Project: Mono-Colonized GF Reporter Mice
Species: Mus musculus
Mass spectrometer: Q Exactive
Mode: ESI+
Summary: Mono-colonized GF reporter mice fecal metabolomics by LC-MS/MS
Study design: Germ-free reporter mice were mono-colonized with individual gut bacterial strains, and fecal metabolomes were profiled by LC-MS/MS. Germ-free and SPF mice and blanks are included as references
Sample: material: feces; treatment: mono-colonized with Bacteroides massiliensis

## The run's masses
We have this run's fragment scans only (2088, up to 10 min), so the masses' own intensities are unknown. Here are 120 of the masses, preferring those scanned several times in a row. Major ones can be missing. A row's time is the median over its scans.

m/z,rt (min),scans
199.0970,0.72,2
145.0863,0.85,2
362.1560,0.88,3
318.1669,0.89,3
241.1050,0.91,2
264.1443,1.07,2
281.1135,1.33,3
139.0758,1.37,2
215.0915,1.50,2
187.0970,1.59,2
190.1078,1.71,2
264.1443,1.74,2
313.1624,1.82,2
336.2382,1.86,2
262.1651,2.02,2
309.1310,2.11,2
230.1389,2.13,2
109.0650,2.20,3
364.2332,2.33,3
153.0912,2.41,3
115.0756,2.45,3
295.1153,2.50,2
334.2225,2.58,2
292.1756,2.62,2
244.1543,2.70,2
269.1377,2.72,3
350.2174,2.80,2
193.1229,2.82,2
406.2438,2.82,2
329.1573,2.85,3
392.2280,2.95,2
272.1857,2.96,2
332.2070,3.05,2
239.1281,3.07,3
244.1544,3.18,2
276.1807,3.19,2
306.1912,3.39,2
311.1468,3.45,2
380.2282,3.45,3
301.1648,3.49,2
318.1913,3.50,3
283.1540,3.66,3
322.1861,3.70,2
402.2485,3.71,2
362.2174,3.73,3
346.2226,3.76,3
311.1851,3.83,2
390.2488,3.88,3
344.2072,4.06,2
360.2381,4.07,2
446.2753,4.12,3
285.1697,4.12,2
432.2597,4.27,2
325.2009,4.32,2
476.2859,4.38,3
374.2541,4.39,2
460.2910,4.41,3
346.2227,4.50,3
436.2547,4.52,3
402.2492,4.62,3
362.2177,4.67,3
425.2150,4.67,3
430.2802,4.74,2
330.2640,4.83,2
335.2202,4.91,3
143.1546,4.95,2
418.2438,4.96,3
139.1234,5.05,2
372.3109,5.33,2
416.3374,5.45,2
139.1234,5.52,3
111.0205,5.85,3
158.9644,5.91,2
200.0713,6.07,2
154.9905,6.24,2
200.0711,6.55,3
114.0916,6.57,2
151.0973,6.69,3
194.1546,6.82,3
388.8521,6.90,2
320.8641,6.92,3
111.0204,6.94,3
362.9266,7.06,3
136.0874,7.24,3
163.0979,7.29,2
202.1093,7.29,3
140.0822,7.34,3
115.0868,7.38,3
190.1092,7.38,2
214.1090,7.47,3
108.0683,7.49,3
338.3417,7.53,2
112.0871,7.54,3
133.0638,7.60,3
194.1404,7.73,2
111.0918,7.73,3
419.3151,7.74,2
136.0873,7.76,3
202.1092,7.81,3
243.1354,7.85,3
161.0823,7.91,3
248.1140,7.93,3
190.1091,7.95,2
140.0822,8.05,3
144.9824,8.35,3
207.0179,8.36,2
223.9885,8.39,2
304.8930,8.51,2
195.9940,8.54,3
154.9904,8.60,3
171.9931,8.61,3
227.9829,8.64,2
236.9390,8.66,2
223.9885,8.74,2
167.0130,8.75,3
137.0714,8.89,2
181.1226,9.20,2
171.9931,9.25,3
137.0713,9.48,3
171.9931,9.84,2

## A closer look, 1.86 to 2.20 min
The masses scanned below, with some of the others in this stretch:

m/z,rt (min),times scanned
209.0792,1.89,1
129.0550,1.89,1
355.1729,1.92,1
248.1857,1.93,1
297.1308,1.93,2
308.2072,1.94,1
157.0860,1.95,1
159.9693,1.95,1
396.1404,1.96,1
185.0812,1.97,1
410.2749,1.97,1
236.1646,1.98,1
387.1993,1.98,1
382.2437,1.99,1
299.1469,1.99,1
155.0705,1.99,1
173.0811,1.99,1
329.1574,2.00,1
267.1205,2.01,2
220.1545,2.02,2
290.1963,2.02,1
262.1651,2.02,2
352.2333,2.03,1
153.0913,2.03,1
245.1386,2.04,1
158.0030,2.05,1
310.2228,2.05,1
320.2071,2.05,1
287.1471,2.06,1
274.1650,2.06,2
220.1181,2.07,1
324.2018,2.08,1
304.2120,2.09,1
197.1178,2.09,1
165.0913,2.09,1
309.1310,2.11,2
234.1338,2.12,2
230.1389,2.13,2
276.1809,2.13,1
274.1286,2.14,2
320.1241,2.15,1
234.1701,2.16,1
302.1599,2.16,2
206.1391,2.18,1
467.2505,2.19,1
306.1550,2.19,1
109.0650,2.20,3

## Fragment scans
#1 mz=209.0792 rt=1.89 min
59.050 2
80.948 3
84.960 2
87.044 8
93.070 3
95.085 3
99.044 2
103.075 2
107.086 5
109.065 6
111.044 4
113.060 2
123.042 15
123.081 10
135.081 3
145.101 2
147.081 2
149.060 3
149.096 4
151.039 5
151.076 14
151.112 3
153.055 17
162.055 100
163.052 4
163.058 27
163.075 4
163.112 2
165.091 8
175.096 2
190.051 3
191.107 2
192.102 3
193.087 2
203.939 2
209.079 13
Tentative composition C9H14NaO4+. Another ion of the same compound would help confirm this. Much of the strong signal is not assigned to this ion.

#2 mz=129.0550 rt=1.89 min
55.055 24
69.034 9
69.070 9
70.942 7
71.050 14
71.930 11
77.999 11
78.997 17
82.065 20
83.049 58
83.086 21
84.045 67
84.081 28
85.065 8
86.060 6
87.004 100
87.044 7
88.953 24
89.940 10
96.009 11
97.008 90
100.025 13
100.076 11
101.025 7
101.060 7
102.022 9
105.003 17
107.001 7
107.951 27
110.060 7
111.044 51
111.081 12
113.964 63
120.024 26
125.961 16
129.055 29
Losses from the precursor: H2O to 111.044, CH2O2 to 83.049, C2H2O3 to 55.055. By mass alone: 111.044 C6H7O2+, 101.060 C5H9O2+, 87.044 C4H7O2+, 85.065 C5H9O+, 84.045 C4H6NO+, 83.049 C5H7O+, 71.050 C4H7O+, 69.070 C5H9+, 69.034 C4H5O+, 55.055 C4H7+. Often a marker: 84.045 (glutamate or glutamine fragment); isomers are possible.

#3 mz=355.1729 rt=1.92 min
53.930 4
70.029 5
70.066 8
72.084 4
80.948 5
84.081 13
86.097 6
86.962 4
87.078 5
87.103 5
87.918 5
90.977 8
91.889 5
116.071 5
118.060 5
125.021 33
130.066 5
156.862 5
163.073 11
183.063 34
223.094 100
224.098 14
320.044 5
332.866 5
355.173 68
By mass alone: 86.097 C5H12N+, 84.081 C5H10N+, 70.066 C4H8N+.

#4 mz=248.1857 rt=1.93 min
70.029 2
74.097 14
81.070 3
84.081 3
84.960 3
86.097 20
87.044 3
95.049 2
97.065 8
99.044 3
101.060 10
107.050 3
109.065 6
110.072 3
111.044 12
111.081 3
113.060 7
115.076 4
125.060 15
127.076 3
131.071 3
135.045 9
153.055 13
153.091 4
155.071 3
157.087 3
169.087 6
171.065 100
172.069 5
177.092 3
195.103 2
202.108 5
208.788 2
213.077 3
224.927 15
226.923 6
By mass alone: 101.060 C5H9O2+, 86.097 C5H12N+, 74.097 C4H12N+. Often a marker: 86.097 (leucine or isoleucine immonium); isomers are possible.

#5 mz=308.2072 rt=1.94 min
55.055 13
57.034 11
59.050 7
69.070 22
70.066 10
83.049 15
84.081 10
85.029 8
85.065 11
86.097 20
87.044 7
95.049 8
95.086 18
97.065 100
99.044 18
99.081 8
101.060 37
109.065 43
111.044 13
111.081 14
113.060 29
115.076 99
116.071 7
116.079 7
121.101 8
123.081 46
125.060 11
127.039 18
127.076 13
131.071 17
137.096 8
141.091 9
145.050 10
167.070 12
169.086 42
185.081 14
Likely formula C14H26O6 ([M+NH4]+, ion C14H30NO6+). Estimated probability 0.85.
Peak formulas, by exact mass: 55.055 C4H7+; 57.034 C3H5O+; 59.050 C3H7O+; 69.070 C5H9+; 83.049 C5H7O+; 85.029 C4H5O2+; 85.065 C5H9O+; 87.044 C4H7O2+; 95.049 C6H7O+; 95.086 C7H11+; 97.065 C6H9O+; 99.044 C5H7O2+; 99.081 C6H11O+; 101.060 C5H9O2+; 109.065 C7H9O+; 111.044 C6H7O2+; 111.081 C7H11O+; 113.060 C6H9O2+; 115.076 C6H11O2+; 125.060 C7H9O2+; 127.039 C6H7O3+; 127.076 C7H11O2+; 131.071 C6H11O3+; 141.091 C8H13O2+; 145.050 C6H9O4+; 167.070 C9H11O3+; 169.086 C9H13O3+

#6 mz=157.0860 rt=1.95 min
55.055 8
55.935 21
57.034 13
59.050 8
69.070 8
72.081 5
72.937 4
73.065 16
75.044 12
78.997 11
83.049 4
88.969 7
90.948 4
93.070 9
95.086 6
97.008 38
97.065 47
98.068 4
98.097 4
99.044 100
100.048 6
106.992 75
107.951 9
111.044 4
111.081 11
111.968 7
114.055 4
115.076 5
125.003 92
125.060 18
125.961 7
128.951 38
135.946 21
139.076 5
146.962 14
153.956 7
Tentative composition C8H13O3+. Much of the strong signal is not assigned to this ion.

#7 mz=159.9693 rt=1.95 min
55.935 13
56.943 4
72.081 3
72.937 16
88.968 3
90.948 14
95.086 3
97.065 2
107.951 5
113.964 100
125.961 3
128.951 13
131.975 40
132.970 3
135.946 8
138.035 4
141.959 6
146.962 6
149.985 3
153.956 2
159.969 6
Reads as inorganic or metal-containing ion. Estimated probability 0.80.

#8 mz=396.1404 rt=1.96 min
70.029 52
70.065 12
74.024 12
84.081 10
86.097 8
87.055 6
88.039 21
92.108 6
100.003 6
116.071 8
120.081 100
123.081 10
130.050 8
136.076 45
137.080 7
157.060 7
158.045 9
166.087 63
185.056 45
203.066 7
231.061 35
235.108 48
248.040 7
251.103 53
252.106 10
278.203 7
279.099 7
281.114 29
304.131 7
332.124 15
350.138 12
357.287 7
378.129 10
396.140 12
Likely formula C17H21N3O8 ([M+H]+, ion C17H22N3O8+). Estimated probability 0.96.
Peak formulas, by exact mass: 70.029 C3H4NO+; 70.065 C4H8N+; 74.024 C2H4NO2+; 84.081 C5H10N+; 86.097 C5H12N+; 87.055 C3H7N2O+; 88.039 C3H6NO2+; 100.003 C3H2NO3+; 116.071 C5H10NO2+; 120.081 C8H10N+; 130.050 C5H8NO3+; 136.076 C8H10NO+; 157.060 C6H9N2O3+; 158.045 C6H8NO4+; 166.087 C9H12NO2+; 185.056 C7H9N2O4+; 231.061 C8H11N2O6+; 235.108 C12H15N2O3+; 248.040 C8H10NO8+; 251.103 C12H15N2O4+; 279.099 C13H15N2O5+; 281.114 C13H17N2O5+; 304.131 C15H18N3O4+; 332.124 C16H18N3O5+; 378.129 C17H20N3O7+; 396.140 C17H22N3O8+ precursor
Candidates for C17H21N3O8 [M+H]+, with the chance of each: NC(CC(=O)NC(CC(=O)O)C(=O)NC(Cc1ccccc1)C(=O)O)C(=O)O: 0.20; Asp-Asp-Phe, NC(CC(=O)O)C(=O)NC(CC(=O)O)C(=O)NC(Cc1ccccc1)C(=O)O: 0.16; something else: 0.64

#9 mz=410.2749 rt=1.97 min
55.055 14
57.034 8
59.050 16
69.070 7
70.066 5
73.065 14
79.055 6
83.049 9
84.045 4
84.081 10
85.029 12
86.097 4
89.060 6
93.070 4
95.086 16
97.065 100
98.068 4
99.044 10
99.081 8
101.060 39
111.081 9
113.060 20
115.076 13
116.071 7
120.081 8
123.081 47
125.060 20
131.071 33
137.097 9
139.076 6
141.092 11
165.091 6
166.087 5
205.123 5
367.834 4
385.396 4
Likely formula C19H36O8 ([M+NH4]+, ion C19H40NO8+). Estimated probability 0.80.
Peak formulas, by exact mass: 55.055 C4H7+; 57.034 C3H5O+; 59.050 C3H7O+; 69.070 C5H9+; 73.065 C4H9O+; 79.055 C6H7+; 83.049 C5H7O+; 85.029 C4H5O2+; 89.060 C4H9O2+; 93.070 C7H9+; 95.086 C7H11+; 97.065 C6H9O+; 99.044 C5H7O2+; 99.081 C6H11O+; 101.060 C5H9O2+; 111.081 C7H11O+; 113.060 C6H9O2+; 115.076 C6H11O2+; 125.060 C7H9O2+; 131.071 C6H11O3+; 139.076 C8H11O2+; 141.092 C8H13O2+; 165.091 C10H13O2+; 166.087 C9H12NO2+; 205.123 C13H17O2+

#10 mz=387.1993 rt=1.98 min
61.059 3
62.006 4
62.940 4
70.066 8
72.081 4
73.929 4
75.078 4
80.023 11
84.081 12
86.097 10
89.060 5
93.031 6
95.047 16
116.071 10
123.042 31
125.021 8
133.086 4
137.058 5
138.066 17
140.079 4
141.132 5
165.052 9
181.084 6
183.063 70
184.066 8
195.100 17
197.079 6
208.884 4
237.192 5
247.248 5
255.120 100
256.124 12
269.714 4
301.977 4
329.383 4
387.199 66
By mass alone: 138.066 C6H8N3O+, 116.071 C5H10NO2+, 86.097 C5H12N+, 84.081 C5H10N+, 70.066 C4H8N+.

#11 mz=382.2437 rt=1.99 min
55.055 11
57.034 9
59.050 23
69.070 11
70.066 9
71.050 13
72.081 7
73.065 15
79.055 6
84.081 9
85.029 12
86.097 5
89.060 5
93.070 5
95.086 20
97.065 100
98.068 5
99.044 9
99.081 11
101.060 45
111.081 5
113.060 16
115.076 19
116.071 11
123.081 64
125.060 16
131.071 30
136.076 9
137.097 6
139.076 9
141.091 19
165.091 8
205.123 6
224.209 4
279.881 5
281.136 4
Likely formula C17H32O8 ([M+NH4]+, ion C17H36NO8+). Estimated probability 0.78.
Peak formulas, by exact mass: 55.055 C4H7+; 57.034 C3H5O+; 59.050 C3H7O+; 69.070 C5H9+; 71.050 C4H7O+; 73.065 C4H9O+; 79.055 C6H7+; 85.029 C4H5O2+; 89.060 C4H9O2+; 93.070 C7H9+; 95.086 C7H11+; 97.065 C6H9O+; 99.044 C5H7O2+; 99.081 C6H11O+; 101.060 C5H9O2+; 111.081 C7H11O+; 113.060 C6H9O2+; 115.076 C6H11O2+; 125.060 C7H9O2+; 131.071 C6H11O3+; 139.076 C8H11O2+; 141.091 C8H13O2+; 165.091 C10H13O2+; 205.123 C13H17O2+

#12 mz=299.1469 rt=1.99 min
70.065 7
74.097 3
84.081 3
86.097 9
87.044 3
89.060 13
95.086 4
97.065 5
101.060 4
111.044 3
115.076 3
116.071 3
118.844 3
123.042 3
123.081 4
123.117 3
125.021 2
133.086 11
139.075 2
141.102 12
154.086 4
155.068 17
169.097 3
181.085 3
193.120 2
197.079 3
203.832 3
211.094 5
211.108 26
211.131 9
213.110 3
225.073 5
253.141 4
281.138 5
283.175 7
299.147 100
Losses from the precursor: H2O to 281.138, CH2O2 to 253.141. Tentative formulas, best first: C11H19N6O4+ 0.89. Top candidate: [M+H]+ of C11H18N6O4. Under C11H19N6O4+: fragments: 281.138 C11H17N6O3+, 253.141 C10H17N6O2+, 225.073 C7H9N6O3+, 211.131 C8H15N6O+, 211.094 C7H11N6O2+, 197.079 C6H9N6O2+, 193.120 C8H13N6+, 169.097 C8H13N2O2+, 154.086 C8H12NO2+, 141.102 C7H13N2O+, 133.086 C6H13O3+, 116.071 C5H10NO2+, 115.076 C6H11O2+, 111.044 C6H7O2+, 101.060 C5H9O2+, 97.065 C6H9O+, 95.086 C7H11+, 89.060 C4H9O2+, 87.044 C4H7O2+, 86.097 C5H12N+, 84.081 C5H10N+, 74.097 C4H12N+, 70.065 C4H8N+.

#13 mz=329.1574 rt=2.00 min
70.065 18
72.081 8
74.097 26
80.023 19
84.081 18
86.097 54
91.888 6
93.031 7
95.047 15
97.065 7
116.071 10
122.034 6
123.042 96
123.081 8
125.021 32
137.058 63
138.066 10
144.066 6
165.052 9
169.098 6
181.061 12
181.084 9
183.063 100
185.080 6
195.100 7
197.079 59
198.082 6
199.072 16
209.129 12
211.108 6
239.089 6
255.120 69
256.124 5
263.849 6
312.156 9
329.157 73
By mass alone: 144.066 C6H10NO3+, 138.066 C6H8N3O+, 116.071 C5H10NO2+, 97.065 C6H9O+, 86.097 C5H12N+, 84.081 C5H10N+, 74.097 C4H12N+, 72.081 C4H10N+, 70.065 C4H8N+. Often a marker: 86.097 (leucine or isoleucine immonium), 84.081 (lysine or pipecolate immonium), 70.065 (proline immonium); isomers are possible.

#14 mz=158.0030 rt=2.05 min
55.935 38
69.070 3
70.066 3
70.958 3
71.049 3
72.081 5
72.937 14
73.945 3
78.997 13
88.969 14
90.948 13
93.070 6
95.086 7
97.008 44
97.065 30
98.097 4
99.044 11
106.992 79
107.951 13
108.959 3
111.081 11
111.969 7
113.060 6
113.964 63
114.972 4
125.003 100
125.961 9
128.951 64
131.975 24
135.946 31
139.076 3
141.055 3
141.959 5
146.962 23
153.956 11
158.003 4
Probably not a sample metabolite as such: iron adduct ion, FeC5H10O2+. Estimated probability 0.97.

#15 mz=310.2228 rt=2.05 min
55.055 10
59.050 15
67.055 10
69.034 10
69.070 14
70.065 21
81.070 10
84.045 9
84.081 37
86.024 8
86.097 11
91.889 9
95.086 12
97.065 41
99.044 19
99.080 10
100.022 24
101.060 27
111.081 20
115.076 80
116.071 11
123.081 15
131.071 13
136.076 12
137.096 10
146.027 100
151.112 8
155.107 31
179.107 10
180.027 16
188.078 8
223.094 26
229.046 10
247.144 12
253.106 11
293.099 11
Tentative composition C14H32NO6+. Estimated probability 0.79.
Peak formulas, by exact mass: 55.055 C4H7+; 59.050 C3H7O+; 67.055 C5H7+; 69.034 C4H5O+; 69.070 C5H9+; 81.070 C6H9+; 95.086 C7H11+; 97.065 C6H9O+; 99.044 C5H7O2+; 99.080 C6H11O+; 101.060 C5H9O2+; 111.081 C7H11O+; 115.076 C6H11O2+; 131.071 C6H11O3+; 151.112 C10H15O+; 155.107 C9H15O2+; 179.107 C11H15O2+

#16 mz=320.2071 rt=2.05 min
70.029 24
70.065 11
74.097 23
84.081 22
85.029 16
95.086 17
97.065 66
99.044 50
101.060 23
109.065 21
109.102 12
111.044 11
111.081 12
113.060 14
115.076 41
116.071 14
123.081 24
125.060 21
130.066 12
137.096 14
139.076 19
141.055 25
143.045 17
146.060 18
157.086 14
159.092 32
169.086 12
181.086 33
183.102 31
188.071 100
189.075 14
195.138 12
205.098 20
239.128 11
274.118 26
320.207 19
Tentative composition C15H30NO6+. This spectrum alone may not be enough to confirm it. Estimated probability 0.72.
Peak formulas, by exact mass: 85.029 C4H5O2+; 95.086 C7H11+; 97.065 C6H9O+; 99.044 C5H7O2+; 101.060 C5H9O2+; 109.065 C7H9O+; 109.102 C8H13+; 111.044 C6H7O2+; 111.081 C7H11O+; 113.060 C6H9O2+; 115.076 C6H11O2+; 125.060 C7H9O2+; 139.076 C8H11O2+; 141.055 C7H9O3+; 157.086 C8H13O3+; 169.086 C9H13O3+; 195.138 C12H19O2+; 239.128 C13H19O4+; 320.207 C15H30NO6+ precursor

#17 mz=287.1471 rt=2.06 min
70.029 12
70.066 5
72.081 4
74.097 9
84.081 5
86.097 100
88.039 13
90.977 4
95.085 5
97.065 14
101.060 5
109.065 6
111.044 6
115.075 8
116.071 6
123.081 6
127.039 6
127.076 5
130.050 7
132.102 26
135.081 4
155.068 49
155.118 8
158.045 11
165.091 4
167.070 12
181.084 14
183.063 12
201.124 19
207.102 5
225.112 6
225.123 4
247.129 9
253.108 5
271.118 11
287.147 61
By mass alone: 155.118 C8H15N2O+, 132.102 C6H14NO2+, 127.039 C6H7O3+, 116.071 C5H10NO2+, 115.075 C6H11O2+, 109.065 C7H9O+, 97.065 C6H9O+, 95.085 C7H11+, 88.039 C3H6NO2+, 86.097 C5H12N+, 74.097 C4H12N+, 70.029 C3H4NO+. Often a marker: 86.097 (leucine or isoleucine immonium); isomers are possible. Tentative formulas, best first: C10H19N6O4+ 0.16.

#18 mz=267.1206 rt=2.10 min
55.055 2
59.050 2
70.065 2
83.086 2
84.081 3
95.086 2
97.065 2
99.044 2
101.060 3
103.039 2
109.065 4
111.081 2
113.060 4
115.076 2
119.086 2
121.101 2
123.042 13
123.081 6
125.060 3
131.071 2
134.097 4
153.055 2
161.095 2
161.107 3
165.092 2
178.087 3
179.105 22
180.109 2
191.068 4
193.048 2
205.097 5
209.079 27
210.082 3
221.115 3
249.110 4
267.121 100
Losses from the precursor: H2O to 249.110, CH2O2 to 221.115. By mass alone: 161.107 C10H13N2+, 134.097 C9H12N+, 131.071 C6H11O3+, 125.060 C7H9O2+, 115.076 C6H11O2+, 113.060 C6H9O2+, 111.081 C7H11O+, 109.065 C7H9O+, 103.039 C4H7O3+, 101.060 C5H9O2+, 99.044 C5H7O2+, 97.065 C6H9O+, 95.086 C7H11+, 84.081 C5H10N+, 83.086 C6H11+, 70.065 C4H8N+, 59.050 C3H7O+, 55.055 C4H7+. Tentative formulas, best first: C10H15N6O3+ 0.29.

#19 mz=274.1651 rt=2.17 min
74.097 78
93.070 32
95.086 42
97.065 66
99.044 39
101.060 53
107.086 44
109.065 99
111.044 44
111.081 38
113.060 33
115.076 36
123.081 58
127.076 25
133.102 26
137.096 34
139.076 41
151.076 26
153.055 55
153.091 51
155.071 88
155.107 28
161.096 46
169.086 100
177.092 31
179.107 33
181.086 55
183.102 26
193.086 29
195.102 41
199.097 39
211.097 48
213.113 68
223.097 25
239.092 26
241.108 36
Tentative composition C13H24NO5+. Estimated probability 0.88.
Peak formulas, by exact mass: 93.070 C7H9+; 95.086 C7H11+; 97.065 C6H9O+; 99.044 C5H7O2+; 101.060 C5H9O2+; 107.086 C8H11+; 109.065 C7H9O+; 111.044 C6H7O2+; 111.081 C7H11O+; 113.060 C6H9O2+; 115.076 C6H11O2+; 127.076 C7H11O2+; 133.102 C10H13+; 139.076 C8H11O2+; 153.091 C9H13O2+; 155.071 C8H11O3+; 155.107 C9H15O2+; 161.096 C11H13O+; 169.086 C9H13O3+; 177.092 C11H13O2+; 179.107 C11H15O2+; 181.086 C10H13O3+; 183.102 C10H15O3+; 193.086 C11H13O3+; 195.102 C11H15O3+; 199.097 C10H15O4+; 211.097 C11H15O4+; 213.113 C11H17O4+

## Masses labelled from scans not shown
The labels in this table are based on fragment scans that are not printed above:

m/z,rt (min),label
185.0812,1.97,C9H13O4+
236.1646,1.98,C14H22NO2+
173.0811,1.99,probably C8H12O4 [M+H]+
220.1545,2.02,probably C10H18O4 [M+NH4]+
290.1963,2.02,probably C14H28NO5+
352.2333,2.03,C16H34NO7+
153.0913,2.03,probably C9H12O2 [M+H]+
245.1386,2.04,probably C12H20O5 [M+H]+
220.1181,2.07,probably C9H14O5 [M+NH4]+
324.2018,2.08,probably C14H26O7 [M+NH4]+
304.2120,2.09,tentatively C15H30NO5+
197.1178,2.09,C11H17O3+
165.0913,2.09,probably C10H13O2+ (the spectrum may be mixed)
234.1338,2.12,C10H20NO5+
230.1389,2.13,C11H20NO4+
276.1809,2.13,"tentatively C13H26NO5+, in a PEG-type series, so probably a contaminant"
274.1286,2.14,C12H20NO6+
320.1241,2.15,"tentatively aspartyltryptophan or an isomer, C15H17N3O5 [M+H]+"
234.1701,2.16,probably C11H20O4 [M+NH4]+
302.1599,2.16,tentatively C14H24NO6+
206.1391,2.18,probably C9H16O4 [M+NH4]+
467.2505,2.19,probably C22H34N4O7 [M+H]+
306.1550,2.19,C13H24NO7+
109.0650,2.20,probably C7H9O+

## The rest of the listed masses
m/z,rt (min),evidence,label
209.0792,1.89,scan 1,tentatively C9H14NaO4+ (the spectrum may be mixed)
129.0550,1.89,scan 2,unknown
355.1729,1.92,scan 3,unknown
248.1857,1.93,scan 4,unknown
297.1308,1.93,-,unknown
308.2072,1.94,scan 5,probably C14H26O6 [M+NH4]+
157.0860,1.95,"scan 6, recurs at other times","tentatively C8H13O3+ (the spectrum may be mixed) (perhaps background, or a peak's tail)"
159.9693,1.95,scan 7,probably an inorganic or metal-containing ion
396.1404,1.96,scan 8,probably C17H21N3O8 [M+H]+
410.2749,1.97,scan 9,probably C19H36O8 [M+NH4]+
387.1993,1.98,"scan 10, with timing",probably [M+Na]+ of the molecule that gives 382.2437 (C17H32O8)
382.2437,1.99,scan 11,probably C17H32O8 [M+NH4]+
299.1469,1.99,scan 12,unknown
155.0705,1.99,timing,probably [M+H-H2O]+ of the molecule that gives 173.0811 (C8H12O4)
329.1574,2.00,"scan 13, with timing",probably [M+Na]+ of the molecule that gives 324.2018 (C14H26O7)
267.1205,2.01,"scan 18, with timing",probably [M+Na]+ of the molecule that gives 245.1386 (C12H20O5)
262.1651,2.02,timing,probably [M+NH4]+ of the molecule that gives 245.1386 (C12H20O5)
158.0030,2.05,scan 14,probably an iron adduct ion
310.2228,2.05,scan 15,tentatively C14H32NO6+
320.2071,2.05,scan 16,"tentatively C15H30NO6+, in a PEG-type series, so probably a contaminant"
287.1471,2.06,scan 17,unknown
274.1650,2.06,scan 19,tentatively C13H24NO5+
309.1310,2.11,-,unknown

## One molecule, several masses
- At 1.99 min, 2 masses probably come from one molecule, C17H32O8: 382.2437 [M+NH4]+ and 387.1993 [M+Na]+.
- At 1.99 min, 2 masses probably come from one molecule, C8H12O4: 173.0811 [M+H]+ and 155.0705 [M+H-H2O]+.
- At 2.04 min, 3 masses probably come from one molecule, C12H20O5: 245.1386 [M+H]+, 267.1205 [M+Na]+ and 262.1651 [M+NH4]+.
- At 2.08 min, 2 masses probably come from one molecule, C14H26O7: 324.2018 [M+NH4]+ and 329.1574 [M+Na]+.